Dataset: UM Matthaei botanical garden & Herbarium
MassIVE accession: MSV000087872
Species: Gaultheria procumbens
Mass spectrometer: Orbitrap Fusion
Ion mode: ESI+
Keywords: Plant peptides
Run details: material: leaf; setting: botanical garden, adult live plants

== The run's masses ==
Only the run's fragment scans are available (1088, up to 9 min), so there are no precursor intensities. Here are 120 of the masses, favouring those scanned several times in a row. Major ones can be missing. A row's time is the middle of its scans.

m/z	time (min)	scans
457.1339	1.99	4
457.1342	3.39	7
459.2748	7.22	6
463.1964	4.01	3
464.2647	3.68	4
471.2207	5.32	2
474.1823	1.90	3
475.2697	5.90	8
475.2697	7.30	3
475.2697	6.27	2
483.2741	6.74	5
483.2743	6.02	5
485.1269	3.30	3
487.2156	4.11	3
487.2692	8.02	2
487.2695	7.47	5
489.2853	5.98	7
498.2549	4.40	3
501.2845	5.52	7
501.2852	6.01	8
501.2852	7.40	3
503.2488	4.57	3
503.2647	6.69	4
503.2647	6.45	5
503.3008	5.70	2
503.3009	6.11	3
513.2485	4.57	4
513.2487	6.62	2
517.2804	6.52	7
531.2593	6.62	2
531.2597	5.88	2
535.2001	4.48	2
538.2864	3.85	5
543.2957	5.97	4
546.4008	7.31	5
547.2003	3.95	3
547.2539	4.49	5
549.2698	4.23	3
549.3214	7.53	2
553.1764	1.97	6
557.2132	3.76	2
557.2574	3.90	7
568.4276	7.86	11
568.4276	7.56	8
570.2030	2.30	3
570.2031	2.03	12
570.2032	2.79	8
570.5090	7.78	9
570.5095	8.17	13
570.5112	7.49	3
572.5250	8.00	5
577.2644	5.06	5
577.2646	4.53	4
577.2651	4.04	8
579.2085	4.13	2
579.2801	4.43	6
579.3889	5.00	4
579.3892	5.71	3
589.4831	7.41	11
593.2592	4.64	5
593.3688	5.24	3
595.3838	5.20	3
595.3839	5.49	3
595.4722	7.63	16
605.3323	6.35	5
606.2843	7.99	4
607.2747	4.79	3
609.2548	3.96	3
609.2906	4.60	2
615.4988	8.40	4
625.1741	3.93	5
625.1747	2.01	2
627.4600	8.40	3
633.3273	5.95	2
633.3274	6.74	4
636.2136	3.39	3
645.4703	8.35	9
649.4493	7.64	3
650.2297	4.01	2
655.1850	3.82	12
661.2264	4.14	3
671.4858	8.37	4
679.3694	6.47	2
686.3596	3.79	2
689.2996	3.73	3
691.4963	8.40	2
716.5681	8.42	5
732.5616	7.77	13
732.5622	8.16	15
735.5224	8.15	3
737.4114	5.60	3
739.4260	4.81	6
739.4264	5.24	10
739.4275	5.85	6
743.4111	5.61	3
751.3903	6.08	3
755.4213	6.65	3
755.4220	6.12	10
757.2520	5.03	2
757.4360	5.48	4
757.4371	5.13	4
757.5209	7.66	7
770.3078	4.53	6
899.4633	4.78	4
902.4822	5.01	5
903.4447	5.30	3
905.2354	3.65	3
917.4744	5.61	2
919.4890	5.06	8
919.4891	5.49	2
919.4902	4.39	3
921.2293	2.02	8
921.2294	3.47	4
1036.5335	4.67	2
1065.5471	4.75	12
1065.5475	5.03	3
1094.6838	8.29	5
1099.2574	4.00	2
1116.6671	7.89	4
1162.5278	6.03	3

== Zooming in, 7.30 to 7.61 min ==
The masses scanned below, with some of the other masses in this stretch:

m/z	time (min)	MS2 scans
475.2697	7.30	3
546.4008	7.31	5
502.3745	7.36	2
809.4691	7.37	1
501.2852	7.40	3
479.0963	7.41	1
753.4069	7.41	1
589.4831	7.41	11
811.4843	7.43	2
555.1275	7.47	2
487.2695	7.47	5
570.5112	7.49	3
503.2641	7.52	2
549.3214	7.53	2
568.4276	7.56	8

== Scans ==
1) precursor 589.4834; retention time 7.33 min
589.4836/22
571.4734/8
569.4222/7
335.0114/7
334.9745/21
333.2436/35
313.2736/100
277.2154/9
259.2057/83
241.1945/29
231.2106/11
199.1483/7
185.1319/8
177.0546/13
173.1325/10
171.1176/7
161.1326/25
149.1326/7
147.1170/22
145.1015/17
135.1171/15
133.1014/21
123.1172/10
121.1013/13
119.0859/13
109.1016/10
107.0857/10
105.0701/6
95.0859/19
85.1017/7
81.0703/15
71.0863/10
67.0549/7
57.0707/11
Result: Likely formula C37H64O5 ([M+H]+, ion C37H65O5+). Estimated probability 0.90. Class: Glycerolipids.
Assigned peaks: 57.0707 C4H9+; 67.0549 C5H7+; 71.0863 C5H11+; 81.0703 C6H9+; 85.1017 C6H13+; 95.0859 C7H11+; 105.0701 C8H9+; 107.0857 C8H11+; 109.1016 C8H13+; 119.0859 C9H11+; 121.1013 C9H13+; 123.1172 C9H15+; 133.1014 C10H13+; 135.1171 C10H15+; 145.1015 C11H13+; 147.1170 C11H15+; 149.1326 C11H17+; 161.1326 C12H17+; 171.1176 C13H15+; 173.1325 C13H17+; 177.0546 C10H9O3+; 185.1319 C14H17+; 199.1483 C15H19+; 231.2106 C17H27+; 241.1945 C18H25+; 259.2057 C18H27O+; 277.2154 C18H29O2+; 313.2736 C19H37O3+; 333.2436 C21H33O3+; 571.4734 C37H63O4+ loss of H2O; 589.4836 precursor

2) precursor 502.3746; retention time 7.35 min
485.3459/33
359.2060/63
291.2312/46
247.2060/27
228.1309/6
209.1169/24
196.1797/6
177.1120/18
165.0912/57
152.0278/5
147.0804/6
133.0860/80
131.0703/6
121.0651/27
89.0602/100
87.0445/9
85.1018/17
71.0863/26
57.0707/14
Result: Likely formula C27H48O7 ([M+NH4]+, ion C27H52NO7+). Estimated probability 0.98. Class: Benzene and substituted derivatives.
Structure candidates for C27H48O7 [M+NH4]+, most likely first: 0.21 CCCCCCC(C)(C)c1ccc(OCCOCCOCCOCCOCCOCCO)cc1; 0.14 CCCCCCCCCc1ccc(OCCOCCOCCOCCOCCOCCO)cc1; 0.65 other
Assigned peaks: 57.0707 C4H9+; 71.0863 C5H11+; 85.1018 C6H13+; 87.0445 C4H7O2+; 121.0651 C8H9O+; 131.0703 C6H11O3+; 147.0804 C10H11O+; 165.0912 C10H13O2+; 209.1169 C12H17O3+; 247.2060 C17H27O+; 359.2060 C18H31O7+; 485.3459 C27H49O7+ loss of NH3

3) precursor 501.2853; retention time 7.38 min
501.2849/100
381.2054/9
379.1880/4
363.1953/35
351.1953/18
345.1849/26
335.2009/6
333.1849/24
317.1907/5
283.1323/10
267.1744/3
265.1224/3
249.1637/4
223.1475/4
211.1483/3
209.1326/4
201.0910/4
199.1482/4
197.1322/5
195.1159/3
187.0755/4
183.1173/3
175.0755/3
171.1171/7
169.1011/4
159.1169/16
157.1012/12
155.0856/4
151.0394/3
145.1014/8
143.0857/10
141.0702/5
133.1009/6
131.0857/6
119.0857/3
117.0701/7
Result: Tentative composition C29H41O7+. This scan alone may not settle the call. Estimated probability 0.76.
Assigned peaks: 117.0701 C9H9+; 119.0857 C9H11+; 131.0857 C10H11+; 133.1009 C10H13+; 141.0702 C11H9+; 143.0857 C11H11+; 145.1014 C11H13+; 151.0394 C8H7O3+; 155.0856 C12H11+; 157.1012 C12H13+; 159.1169 C12H15+; 169.1011 C13H13+; 171.1171 C13H15+; 175.0755 C11H11O2+; 183.1173 C14H15+; 187.0755 C12H11O2+; 197.1322 C15H17+; 199.1482 C15H19+; 201.0910 C13H13O2+; 209.1326 C16H17+; 211.1483 C16H19+; 223.1475 C17H19+; 249.1637 C19H21+; 265.1224 C18H17O2+; 267.1744 C19H23O+; 283.1323 C18H19O3+; 335.2009 C23H27O2+; 351.1953 C23H27O3+; 381.2054 C24H29O4+; 501.2849 precursor

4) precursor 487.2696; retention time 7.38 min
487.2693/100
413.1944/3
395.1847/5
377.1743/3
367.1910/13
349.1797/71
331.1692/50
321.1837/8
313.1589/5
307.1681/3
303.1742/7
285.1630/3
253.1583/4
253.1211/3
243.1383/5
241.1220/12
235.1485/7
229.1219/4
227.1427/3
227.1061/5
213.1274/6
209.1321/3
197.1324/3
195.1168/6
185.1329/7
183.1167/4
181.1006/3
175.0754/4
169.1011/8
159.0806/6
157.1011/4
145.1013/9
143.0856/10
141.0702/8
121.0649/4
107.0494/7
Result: Small ions: 169.1011 C13H13+, 157.1011 C12H13+, 145.1013 C11H13+, 143.0856 C11H11+, 141.0702 C11H9+, 121.0649 C8H9O+, 107.0494 C7H7O+.

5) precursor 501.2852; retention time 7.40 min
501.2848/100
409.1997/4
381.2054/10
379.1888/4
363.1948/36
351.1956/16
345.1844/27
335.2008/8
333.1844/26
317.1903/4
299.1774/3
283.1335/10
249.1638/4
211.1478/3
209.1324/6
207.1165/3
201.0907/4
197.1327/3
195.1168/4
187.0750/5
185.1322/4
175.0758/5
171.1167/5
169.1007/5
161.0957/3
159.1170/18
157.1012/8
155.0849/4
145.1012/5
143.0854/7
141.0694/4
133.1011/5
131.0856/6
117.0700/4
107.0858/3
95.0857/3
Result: Tentative composition C29H41O7+. This scan alone may not settle the call. Estimated probability 0.72.
Assigned peaks: 95.0857 C7H11+; 107.0858 C8H11+; 117.0700 C9H9+; 131.0856 C10H11+; 133.1011 C10H13+; 141.0694 C11H9+; 143.0854 C11H11+; 145.1012 C11H13+; 155.0849 C12H11+; 157.1012 C12H13+; 159.1170 C12H15+; 161.0957 C11H13O+; 169.1007 C13H13+; 171.1167 C13H15+; 175.0758 C11H11O2+; 185.1322 C14H17+; 187.0750 C12H11O2+; 195.1168 C15H15+; 197.1327 C15H17+; 201.0907 C13H13O2+; 207.1165 C16H15+; 209.1324 C16H17+; 211.1478 C16H19+; 249.1638 C19H21+; 283.1335 C18H19O3+; 335.2008 C23H27O2+; 351.1956 C23H27O3+; 381.2054 C24H29O4+; 501.2848 precursor

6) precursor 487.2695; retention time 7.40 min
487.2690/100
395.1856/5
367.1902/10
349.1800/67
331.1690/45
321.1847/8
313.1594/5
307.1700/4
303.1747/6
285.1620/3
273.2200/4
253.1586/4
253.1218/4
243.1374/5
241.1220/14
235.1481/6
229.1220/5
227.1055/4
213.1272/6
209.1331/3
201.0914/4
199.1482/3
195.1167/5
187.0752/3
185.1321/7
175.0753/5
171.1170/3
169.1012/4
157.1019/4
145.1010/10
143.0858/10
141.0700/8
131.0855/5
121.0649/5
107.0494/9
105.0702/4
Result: Small ions: 171.1170 C13H15+, 169.1012 C13H13+, 157.1019 C12H13+, 145.1010 C11H13+, 143.0858 C11H11+, 141.0700 C11H9+, 131.0855 C10H11+, 121.0649 C8H9O+, 107.0494 C7H7O+, 105.0702 C8H9+.

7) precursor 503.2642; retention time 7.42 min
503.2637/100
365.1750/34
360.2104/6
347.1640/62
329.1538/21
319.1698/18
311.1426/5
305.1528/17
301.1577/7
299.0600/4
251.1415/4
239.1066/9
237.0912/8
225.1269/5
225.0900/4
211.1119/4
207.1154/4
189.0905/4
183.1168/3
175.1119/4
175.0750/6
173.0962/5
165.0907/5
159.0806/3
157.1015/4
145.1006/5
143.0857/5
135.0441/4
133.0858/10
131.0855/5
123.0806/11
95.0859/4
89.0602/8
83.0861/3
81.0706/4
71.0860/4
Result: Small ions: 157.1015 C12H13+, 145.1006 C11H13+, 143.0857 C11H11+, 131.0855 C10H11+, 123.0806 C8H11O+, 95.0859 C7H11+, 89.0602 C4H9O2+, 83.0861 C6H11+, 81.0706 C6H9+, 71.0860 C5H11+.

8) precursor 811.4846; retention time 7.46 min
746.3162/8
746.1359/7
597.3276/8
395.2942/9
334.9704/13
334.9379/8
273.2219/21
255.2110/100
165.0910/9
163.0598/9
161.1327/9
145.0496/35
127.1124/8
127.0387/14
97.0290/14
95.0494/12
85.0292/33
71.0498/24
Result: Small ions: 161.1327 C12H17+, 127.1124 C8H15O+, 97.0290 C5H5O2+, 95.0494 C6H7O+, 85.0292 C4H5O2+, 71.0498 C4H7O+.

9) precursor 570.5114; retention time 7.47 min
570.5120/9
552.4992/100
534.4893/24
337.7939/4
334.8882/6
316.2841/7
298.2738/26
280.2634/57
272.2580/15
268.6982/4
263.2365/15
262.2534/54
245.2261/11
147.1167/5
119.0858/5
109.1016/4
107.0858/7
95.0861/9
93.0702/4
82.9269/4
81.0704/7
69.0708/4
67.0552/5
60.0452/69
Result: Likely formula C34H67NO5 ([M+H]+, ion C34H68NO5+). Estimated probability 0.98.
Assigned peaks: 60.0452 C2H6NO+; 67.0552 C5H7+; 69.0708 C5H9+; 81.0704 C6H9+; 93.0702 C7H9+; 95.0861 C7H11+; 107.0858 C8H11+; 109.1016 C8H13+; 119.0858 C9H11+; 147.1167 C11H15+; 245.2261 C18H29+; 262.2534 C18H32N+; 263.2365 C18H31O+; 272.2580 C16H34NO2+; 280.2634 C18H34NO+; 298.2738 C18H36NO2+; 316.2841 C18H38NO3+; 534.4893 C34H64NO3+ loss of 2 H2O; 552.4992 C34H66NO4+ loss of H2O; 570.5120 precursor

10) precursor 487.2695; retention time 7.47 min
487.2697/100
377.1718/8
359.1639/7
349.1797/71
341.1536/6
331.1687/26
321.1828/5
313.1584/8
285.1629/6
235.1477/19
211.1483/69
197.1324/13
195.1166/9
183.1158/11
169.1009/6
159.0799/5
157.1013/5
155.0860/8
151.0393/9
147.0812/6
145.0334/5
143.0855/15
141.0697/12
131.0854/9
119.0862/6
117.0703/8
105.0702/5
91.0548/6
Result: Tentative composition C28H39O7+. Estimated probability 0.57.
Assigned peaks: 91.0548 C7H7+; 105.0702 C8H9+; 117.0703 C9H9+; 119.0862 C9H11+; 131.0854 C10H11+; 141.0697 C11H9+; 143.0855 C11H11+; 147.0812 C10H11O+; 151.0393 C8H7O3+; 155.0860 C12H11+; 157.1013 C12H13+; 159.0799 C11H11O+; 169.1009 C13H13+; 195.1166 C15H15+; 197.1324 C15H17+; 211.1483 C16H19+; 235.1477 C18H19+; 487.2697 precursor

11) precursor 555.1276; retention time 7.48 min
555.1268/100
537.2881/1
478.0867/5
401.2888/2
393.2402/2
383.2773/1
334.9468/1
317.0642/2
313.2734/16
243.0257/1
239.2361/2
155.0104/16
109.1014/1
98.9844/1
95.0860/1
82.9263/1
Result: Tentative composition C31H23O10+. This scan alone may not settle the call.

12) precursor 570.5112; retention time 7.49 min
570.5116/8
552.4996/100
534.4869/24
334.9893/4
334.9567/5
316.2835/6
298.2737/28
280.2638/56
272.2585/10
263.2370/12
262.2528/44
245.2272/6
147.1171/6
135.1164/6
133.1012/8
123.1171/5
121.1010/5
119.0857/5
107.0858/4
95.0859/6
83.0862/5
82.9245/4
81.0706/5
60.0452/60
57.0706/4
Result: Likely formula C34H67NO5 ([M+H]+, ion C34H68NO5+). Estimated probability 0.99.
Assigned peaks: 57.0706 C4H9+; 60.0452 C2H6NO+; 81.0706 C6H9+; 83.0862 C6H11+; 95.0859 C7H11+; 107.0858 C8H11+; 119.0857 C9H11+; 121.1010 C9H13+; 123.1171 C9H15+; 133.1012 C10H13+; 135.1164 C10H15+; 147.1171 C11H15+; 245.2272 C18H29+; 262.2528 C18H32N+; 263.2370 C18H31O+; 272.2585 C16H34NO2+; 280.2638 C18H34NO+; 298.2737 C18H36NO2+; 316.2835 C18H38NO3+; 534.4869 C34H64NO3+ loss of 2 H2O; 552.4996 C34H66NO4+ loss of H2O; 570.5116 precursor

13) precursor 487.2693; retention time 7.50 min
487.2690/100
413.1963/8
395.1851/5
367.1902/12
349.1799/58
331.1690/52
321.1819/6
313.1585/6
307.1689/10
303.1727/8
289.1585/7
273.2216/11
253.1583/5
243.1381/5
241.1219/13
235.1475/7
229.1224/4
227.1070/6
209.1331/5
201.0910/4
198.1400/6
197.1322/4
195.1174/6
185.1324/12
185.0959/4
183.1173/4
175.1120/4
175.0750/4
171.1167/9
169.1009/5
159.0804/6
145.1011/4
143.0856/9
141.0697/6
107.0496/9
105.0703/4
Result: Small ions: 171.1167 C13H15+, 169.1009 C13H13+, 145.1011 C11H13+, 143.0856 C11H11+, 141.0697 C11H9+, 107.0496 C7H7O+, 105.0703 C8H9+.

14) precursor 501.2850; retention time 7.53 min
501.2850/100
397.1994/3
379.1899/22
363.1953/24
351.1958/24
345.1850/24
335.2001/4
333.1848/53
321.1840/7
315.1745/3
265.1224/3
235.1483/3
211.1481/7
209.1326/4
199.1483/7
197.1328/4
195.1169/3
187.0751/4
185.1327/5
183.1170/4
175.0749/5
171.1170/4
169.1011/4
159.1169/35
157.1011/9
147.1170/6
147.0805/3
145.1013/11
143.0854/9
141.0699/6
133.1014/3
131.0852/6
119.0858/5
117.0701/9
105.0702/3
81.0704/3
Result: Small ions: 171.1170 C13H15+, 169.1011 C13H13+, 159.1169 C12H15+, 157.1011 C12H13+, 147.1170 C11H15+, 145.1013 C11H13+, 143.0854 C11H11+, 141.0699 C11H9+, 133.1014 C10H13+, 131.0852 C10H11+, 119.0858 C9H11+, 117.0701 C9H9+, 105.0702 C8H9+, 81.0704 C6H9+.

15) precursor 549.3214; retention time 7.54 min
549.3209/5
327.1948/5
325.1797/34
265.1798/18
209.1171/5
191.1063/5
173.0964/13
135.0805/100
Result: Tentative composition C34H45O6+. Estimated probability 0.54.
Assigned peaks: 135.0805 C9H11O+; 173.0964 C12H13O+; 191.1063 C12H15O2+; 209.1171 C12H17O3+; 265.1798 C16H25O3+; 325.1797 C21H25O3+; 327.1948 C21H27O3+; 549.3209 precursor

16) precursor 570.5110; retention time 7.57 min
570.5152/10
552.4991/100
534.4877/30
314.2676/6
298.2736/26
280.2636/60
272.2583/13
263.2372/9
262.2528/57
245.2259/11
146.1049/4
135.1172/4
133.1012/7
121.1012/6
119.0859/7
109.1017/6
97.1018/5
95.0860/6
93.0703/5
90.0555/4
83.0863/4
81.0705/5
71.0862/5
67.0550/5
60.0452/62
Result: Likely formula C34H67NO5 ([M+H]+, ion C34H68NO5+). Estimated probability 1.00.
Assigned peaks: 60.0452 C2H6NO+; 67.0550 C5H7+; 71.0862 C5H11+; 81.0705 C6H9+; 83.0863 C6H11+; 90.0555 C3H8NO2+; 93.0703 C7H9+; 95.0860 C7H11+; 97.1018 C7H13+; 109.1017 C8H13+; 119.0859 C9H11+; 121.1012 C9H13+; 133.1012 C10H13+; 135.1172 C10H15+; 245.2259 C18H29+; 262.2528 C18H32N+; 263.2372 C18H31O+; 272.2583 C16H34NO2+; 280.2636 C18H34NO+; 298.2736 C18H36NO2+; 534.4877 C34H64NO3+ loss of 2 H2O; 552.4991 C34H66NO4+ loss of H2O; 570.5152 precursor

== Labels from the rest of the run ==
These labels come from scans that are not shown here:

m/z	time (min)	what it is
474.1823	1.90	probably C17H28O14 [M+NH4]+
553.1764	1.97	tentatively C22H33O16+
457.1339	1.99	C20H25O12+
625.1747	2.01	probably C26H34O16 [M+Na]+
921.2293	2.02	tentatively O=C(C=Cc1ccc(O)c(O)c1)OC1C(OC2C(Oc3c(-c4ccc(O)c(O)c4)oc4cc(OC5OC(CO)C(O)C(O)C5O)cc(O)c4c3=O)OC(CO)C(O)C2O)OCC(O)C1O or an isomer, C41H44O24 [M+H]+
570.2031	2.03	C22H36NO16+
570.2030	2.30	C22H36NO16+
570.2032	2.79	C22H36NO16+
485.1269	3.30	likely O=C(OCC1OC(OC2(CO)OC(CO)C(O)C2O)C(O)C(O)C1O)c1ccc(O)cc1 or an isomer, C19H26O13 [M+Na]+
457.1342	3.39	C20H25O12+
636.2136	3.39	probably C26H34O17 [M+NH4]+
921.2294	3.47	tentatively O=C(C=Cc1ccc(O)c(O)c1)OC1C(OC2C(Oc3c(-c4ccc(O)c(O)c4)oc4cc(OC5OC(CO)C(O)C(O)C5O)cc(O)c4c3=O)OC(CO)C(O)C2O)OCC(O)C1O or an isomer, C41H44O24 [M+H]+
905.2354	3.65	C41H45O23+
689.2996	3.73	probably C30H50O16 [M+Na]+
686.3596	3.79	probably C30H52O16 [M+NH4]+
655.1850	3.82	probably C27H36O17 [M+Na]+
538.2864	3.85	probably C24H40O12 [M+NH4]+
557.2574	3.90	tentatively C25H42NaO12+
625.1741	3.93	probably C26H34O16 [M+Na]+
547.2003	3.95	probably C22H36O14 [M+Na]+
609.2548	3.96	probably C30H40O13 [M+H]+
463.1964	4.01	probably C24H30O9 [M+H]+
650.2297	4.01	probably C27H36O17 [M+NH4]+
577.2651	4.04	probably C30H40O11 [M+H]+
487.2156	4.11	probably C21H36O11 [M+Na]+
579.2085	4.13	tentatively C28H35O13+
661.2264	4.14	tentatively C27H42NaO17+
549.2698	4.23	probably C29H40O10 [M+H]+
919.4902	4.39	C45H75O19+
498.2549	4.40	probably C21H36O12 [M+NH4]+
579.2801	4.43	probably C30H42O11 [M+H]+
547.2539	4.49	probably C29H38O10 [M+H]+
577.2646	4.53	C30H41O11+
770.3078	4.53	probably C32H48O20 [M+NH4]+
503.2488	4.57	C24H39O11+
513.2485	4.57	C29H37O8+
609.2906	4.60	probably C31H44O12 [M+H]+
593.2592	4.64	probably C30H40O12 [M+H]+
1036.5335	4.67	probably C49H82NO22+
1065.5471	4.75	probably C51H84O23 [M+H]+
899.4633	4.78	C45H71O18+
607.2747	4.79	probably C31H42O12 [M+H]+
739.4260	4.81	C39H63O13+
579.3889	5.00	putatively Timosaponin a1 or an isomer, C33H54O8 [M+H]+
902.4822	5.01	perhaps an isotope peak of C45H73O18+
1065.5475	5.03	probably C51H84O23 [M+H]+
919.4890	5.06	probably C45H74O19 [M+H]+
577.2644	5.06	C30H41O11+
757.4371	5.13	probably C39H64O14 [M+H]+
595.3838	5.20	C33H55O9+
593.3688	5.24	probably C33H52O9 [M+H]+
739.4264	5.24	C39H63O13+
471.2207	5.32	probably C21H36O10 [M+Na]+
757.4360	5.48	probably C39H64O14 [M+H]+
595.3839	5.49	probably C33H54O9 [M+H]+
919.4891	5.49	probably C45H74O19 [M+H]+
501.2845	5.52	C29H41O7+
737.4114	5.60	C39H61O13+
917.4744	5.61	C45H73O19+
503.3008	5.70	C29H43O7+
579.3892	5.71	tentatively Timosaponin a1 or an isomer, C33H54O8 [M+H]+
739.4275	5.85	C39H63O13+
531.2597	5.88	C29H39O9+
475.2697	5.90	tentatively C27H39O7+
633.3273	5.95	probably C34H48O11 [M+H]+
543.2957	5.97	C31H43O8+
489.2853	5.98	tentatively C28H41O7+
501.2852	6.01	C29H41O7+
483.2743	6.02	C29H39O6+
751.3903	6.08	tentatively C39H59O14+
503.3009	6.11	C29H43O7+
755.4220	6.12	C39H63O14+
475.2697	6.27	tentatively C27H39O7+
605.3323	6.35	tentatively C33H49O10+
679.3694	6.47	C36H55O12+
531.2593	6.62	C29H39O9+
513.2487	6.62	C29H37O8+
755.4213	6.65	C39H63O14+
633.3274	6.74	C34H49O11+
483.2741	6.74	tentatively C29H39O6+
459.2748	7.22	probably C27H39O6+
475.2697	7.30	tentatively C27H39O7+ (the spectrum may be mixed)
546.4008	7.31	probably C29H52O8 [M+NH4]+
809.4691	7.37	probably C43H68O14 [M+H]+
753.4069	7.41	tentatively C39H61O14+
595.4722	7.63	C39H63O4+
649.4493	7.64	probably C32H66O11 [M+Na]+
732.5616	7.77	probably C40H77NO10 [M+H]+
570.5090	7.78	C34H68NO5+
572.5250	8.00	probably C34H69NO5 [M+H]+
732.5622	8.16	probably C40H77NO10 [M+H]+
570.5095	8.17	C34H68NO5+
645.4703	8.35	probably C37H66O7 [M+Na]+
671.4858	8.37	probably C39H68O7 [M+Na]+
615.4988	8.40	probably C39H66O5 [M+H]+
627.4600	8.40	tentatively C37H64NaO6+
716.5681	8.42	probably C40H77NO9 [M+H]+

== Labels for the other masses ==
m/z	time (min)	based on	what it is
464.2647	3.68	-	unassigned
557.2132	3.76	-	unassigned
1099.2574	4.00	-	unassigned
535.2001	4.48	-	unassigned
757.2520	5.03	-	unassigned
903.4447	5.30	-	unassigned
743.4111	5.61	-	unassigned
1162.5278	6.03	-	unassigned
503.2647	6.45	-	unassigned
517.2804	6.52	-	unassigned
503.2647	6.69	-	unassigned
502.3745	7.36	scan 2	probably C27H48O7 [M+NH4]+
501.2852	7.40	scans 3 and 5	tentatively C29H41O7+
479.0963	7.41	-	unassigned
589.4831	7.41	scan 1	probably C37H64O5 [M+H]+
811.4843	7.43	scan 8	unassigned
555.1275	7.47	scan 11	tentatively C31H23O10+
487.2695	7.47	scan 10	tentatively C28H39O7+
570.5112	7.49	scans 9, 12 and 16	probably C34H67NO5 [M+H]+
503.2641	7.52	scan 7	unassigned
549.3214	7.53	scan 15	tentatively C34H45O6+
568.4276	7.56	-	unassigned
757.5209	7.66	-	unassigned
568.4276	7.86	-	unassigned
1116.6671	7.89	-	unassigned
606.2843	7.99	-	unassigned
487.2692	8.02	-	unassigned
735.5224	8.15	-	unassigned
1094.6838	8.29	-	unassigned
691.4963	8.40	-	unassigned